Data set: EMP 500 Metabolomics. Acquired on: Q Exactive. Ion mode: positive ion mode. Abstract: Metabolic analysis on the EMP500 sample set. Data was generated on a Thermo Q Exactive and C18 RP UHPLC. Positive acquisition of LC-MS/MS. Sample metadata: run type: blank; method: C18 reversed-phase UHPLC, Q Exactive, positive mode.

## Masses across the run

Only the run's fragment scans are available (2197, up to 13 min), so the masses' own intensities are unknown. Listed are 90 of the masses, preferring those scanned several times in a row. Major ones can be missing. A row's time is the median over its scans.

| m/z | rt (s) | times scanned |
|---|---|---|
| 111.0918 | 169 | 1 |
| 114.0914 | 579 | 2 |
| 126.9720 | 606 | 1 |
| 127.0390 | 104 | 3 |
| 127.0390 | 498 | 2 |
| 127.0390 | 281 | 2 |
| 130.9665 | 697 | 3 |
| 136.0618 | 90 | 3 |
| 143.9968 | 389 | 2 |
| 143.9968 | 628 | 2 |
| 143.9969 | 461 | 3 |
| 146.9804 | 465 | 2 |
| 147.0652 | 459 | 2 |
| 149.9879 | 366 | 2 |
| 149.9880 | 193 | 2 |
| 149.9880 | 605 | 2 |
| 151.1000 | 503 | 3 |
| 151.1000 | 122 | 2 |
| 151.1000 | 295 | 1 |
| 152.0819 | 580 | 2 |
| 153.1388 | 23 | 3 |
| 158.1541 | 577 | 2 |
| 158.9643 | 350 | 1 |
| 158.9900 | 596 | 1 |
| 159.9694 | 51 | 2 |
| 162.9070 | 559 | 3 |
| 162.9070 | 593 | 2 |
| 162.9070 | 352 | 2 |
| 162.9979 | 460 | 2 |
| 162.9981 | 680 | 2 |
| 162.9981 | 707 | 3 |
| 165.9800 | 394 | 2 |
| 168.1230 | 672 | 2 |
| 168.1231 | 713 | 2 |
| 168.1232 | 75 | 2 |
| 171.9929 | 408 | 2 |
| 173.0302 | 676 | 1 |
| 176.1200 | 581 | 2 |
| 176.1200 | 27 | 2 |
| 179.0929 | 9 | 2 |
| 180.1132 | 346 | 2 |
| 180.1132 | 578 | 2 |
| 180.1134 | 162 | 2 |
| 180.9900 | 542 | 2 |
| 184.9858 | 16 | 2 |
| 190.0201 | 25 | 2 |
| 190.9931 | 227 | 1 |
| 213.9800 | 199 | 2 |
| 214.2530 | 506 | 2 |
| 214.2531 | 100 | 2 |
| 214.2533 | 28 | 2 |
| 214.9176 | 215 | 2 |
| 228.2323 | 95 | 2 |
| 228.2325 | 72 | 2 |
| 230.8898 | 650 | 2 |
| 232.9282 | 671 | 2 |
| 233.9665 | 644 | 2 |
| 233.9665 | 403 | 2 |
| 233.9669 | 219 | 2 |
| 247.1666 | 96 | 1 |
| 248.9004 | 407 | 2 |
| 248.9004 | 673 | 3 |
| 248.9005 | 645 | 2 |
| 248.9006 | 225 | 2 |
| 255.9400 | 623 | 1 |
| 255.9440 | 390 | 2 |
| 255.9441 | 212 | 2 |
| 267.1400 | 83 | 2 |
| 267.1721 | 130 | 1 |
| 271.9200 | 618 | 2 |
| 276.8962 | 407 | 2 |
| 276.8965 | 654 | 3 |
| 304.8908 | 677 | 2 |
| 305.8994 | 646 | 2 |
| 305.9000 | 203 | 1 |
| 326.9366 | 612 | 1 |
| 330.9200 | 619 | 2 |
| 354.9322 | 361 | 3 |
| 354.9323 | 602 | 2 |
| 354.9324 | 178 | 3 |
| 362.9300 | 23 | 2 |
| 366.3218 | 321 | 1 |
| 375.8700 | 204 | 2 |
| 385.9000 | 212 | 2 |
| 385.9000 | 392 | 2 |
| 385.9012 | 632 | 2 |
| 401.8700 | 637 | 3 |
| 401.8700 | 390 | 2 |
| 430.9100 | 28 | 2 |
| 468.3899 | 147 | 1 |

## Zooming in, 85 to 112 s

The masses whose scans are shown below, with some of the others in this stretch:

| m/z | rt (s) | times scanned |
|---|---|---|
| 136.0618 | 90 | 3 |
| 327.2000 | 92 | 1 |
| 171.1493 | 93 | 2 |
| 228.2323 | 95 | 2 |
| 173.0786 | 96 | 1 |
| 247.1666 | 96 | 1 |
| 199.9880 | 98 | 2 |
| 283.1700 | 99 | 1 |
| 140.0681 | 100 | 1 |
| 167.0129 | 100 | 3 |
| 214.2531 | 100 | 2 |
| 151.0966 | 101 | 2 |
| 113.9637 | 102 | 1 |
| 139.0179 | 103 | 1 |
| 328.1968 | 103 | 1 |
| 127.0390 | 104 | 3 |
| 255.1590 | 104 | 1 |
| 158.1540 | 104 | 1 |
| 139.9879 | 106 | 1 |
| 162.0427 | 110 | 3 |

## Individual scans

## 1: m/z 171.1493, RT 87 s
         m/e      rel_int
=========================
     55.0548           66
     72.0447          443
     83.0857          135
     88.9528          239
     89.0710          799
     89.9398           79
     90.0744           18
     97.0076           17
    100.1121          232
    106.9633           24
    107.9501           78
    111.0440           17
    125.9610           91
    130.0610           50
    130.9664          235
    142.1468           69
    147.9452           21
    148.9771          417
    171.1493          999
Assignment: Likely formula C9H18N2O ([M+H]+, ion C9H19N2O+).
Possible structures for C9H18N2O [M+H]+ (probability):
  3-Cyclohexyl-1,1-dimethylurea, CN(C)C(=O)NC1CCCCC1: 0.16
  1-Cyclohexyl-3-ethylurea, CCNC(=O)NC1CCCCC1: 0.04
  something else: 0.80
Peak formulas, by exact mass:
  m/z 55.0548 C4H7+
  m/z 72.0447 C3H6NO+ loss of C6H13N
  m/z 83.0857 C6H11+ loss of C3H8N2O
  m/z 89.0710 C3H9N2O+ loss of C6H10
  m/z 100.1121 C6H14N+ loss of C3H5NO
  m/z 171.1493 precursor

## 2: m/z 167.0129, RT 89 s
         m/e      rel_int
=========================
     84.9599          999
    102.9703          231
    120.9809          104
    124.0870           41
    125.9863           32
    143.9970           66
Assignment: Likely inorganic or metal-containing ion.

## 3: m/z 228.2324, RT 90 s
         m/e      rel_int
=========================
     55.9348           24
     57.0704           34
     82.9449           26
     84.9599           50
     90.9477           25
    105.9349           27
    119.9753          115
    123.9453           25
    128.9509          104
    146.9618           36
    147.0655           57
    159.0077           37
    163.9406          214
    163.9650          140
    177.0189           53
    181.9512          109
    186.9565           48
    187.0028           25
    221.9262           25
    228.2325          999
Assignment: Likely inorganic or metal-containing ion.

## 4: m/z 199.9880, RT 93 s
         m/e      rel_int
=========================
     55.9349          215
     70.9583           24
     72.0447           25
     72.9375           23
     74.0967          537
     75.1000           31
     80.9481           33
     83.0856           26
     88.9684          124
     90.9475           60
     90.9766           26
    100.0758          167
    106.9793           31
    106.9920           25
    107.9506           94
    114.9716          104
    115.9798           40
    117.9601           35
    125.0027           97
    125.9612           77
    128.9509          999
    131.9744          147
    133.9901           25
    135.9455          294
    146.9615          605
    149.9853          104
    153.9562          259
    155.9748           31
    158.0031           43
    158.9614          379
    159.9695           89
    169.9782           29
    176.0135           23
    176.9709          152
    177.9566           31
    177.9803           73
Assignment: Likely inorganic or metal-containing ion.

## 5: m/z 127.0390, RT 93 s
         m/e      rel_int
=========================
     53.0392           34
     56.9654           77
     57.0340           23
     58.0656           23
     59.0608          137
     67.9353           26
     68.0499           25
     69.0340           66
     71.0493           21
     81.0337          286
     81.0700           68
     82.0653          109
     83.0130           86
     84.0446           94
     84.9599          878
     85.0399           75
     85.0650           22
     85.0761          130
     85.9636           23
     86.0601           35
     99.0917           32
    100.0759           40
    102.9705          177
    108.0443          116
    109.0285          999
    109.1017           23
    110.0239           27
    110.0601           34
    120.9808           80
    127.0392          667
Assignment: The ion is C6H7O3+. This scan alone may not settle the call.

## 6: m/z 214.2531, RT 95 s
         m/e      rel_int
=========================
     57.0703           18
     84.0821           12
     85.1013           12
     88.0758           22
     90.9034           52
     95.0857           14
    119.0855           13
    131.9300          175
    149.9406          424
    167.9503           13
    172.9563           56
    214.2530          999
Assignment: Tentative composition C14H32N+.

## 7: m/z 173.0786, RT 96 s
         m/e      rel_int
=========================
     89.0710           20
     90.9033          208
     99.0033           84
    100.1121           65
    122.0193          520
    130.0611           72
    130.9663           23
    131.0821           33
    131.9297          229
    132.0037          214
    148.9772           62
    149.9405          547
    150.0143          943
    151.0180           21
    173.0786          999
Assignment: Tentative composition C6H14NaO4+. This scan alone may not settle the call. Much of the strong signal is not assigned to this ion.

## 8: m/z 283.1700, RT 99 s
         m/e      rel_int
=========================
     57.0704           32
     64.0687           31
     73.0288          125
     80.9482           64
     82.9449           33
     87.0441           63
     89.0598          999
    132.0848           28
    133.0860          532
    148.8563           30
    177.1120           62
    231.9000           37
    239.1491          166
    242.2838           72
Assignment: Fragments with one fitting formula: 89.0598 C4H9O2+, 87.0441 C4H7O2+, 73.0288 C3H5O2+. Commonly read as 89.0598 (polyethylene glycol unit), though other structures fit.

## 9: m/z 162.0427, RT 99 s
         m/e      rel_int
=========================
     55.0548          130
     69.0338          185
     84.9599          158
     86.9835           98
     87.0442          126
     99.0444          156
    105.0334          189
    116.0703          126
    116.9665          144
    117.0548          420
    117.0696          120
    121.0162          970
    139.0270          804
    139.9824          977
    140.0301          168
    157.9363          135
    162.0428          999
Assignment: Tentative composition C6H9KN3+. This ion alone may not settle the call.

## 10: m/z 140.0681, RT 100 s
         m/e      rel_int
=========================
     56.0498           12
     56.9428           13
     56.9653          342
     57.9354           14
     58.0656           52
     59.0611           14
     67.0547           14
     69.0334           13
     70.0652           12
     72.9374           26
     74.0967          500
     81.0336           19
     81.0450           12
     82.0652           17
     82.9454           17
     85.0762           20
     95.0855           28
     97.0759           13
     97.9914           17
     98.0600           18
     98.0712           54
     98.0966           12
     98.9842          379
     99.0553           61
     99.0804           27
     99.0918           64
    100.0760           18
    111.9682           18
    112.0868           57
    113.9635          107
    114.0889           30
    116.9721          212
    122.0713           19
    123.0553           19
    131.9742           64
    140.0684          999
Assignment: Fragments with one fitting formula: 99.0553 C4H7N2O+, 98.0712 C4H8N3+, 58.0656 C3H8N+.

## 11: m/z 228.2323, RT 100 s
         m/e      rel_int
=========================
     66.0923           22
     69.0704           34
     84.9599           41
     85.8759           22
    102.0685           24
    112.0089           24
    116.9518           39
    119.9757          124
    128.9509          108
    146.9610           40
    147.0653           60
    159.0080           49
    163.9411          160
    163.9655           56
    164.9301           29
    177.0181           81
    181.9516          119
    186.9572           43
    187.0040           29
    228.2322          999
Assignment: The ion is C14H30NO+. This scan alone may not settle the call.

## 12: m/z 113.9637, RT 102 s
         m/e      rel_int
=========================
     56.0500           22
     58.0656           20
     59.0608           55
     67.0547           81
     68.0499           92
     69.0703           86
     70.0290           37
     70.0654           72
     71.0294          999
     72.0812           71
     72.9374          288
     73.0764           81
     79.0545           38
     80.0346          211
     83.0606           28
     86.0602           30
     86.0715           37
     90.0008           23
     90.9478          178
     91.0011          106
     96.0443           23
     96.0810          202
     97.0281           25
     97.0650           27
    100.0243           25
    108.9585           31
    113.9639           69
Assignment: Not annotated.

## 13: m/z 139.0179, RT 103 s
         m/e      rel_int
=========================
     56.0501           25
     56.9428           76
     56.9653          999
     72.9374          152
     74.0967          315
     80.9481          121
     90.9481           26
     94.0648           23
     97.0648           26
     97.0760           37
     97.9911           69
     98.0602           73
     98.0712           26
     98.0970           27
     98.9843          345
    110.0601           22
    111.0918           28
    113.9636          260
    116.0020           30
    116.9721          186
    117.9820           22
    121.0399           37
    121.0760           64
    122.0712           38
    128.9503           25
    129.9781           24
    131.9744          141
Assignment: Likely inorganic or metal-containing ion. This scan alone may not settle the call.

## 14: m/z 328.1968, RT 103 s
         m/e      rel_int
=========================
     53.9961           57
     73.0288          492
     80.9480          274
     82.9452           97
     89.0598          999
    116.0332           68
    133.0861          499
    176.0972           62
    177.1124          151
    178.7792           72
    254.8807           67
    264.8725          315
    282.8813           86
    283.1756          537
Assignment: [M+NH4]+ of C13H26O8; a weak lead is O=COCCOCCOCCOCCOCCOCCO or something close to it. Class: Carboxylic acids and derivatives.
Possible structures for C13H26O8 [M+NH4]+ (probability):
  O=COCCOCCOCCOCCOCCOCCO: 0.42
  something else: 0.58
Peak formulas, by exact mass:
  m/z 73.0288 C3H5O2+
  m/z 89.0598 C4H9O2+
  m/z 133.0861 C6H13O3+
  m/z 177.1124 C8H17O4+
  m/z 283.1756 C12H27O7+ loss of CH3NO

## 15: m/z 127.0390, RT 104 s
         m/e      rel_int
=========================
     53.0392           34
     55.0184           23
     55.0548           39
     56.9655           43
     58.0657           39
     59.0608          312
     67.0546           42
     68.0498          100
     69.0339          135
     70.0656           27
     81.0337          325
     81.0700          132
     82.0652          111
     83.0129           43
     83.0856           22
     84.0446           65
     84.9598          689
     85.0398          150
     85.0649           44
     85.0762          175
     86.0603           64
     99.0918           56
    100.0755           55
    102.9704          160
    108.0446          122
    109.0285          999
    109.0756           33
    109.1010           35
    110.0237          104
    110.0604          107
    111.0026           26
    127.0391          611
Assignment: The ion is C6H7O3+.

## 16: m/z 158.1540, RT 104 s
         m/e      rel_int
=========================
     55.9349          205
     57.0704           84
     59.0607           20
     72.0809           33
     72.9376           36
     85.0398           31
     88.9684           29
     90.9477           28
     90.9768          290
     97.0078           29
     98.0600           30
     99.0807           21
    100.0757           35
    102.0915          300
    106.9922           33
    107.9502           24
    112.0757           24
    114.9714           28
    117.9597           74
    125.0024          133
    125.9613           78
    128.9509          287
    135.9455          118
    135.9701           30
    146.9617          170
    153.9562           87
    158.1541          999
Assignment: Likely formula C9H19NO ([M+H]+, ion C9H20NO+).

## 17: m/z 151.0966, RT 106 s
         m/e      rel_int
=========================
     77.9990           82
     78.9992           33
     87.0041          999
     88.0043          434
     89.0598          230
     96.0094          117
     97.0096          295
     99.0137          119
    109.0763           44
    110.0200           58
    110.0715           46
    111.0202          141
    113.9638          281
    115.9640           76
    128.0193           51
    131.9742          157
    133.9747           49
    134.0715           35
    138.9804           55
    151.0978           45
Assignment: The ion is C6H15O4+. Much of the strong signal is not assigned to this ion.

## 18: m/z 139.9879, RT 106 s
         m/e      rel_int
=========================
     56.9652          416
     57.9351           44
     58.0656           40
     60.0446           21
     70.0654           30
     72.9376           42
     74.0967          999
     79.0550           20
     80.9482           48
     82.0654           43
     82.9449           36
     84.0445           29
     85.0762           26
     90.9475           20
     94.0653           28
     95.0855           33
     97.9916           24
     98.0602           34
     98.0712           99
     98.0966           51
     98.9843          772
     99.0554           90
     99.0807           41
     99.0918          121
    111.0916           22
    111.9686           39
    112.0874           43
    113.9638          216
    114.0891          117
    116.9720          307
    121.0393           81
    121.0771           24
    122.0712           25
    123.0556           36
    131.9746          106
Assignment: Likely inorganic or metal-containing ion. This scan alone may not settle the call.

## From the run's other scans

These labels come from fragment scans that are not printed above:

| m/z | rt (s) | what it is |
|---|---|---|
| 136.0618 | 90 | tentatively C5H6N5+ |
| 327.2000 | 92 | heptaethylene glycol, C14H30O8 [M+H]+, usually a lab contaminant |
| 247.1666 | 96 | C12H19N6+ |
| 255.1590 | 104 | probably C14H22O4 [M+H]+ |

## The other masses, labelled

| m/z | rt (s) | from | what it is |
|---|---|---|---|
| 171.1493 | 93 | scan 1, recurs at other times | probably C9H18N2O [M+H]+ (perhaps background, or a peak's tail) |
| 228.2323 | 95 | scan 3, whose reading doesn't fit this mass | not assigned |
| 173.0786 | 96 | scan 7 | tentatively C6H14NaO4+ (the spectrum may be mixed) |
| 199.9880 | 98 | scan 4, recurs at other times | probably an inorganic or metal-containing ion (perhaps background, or a peak's tail) |
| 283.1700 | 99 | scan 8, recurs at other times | not assigned (perhaps background, or a peak's tail) |
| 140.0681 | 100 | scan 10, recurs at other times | not assigned (perhaps background, or a peak's tail) |
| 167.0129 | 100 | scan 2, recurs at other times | probably an inorganic or metal-containing ion (perhaps background, or a peak's tail) |
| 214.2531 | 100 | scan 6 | tentatively C14H32N+ |
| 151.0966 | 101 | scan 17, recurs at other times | probably C6H15O4+ (the spectrum may be mixed) (perhaps background, or a peak's tail) |
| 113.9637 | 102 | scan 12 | not assigned |
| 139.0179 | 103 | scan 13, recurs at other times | probably an inorganic or metal-containing ion (perhaps background, or a peak's tail) |
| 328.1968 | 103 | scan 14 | tentatively O=COCCOCCOCCOCCOCCOCCO or an isomer, C13H26O8 [M+NH4]+, usually a lab contaminant |
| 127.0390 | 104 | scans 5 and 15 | probably C6H7O3+ |
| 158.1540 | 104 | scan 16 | probably C9H19NO [M+H]+ |
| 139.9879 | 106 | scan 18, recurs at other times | probably an inorganic or metal-containing ion (perhaps background, or a peak's tail) |
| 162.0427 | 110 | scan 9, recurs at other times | tentatively C6H9KN3+ (perhaps background, or a peak's tail) |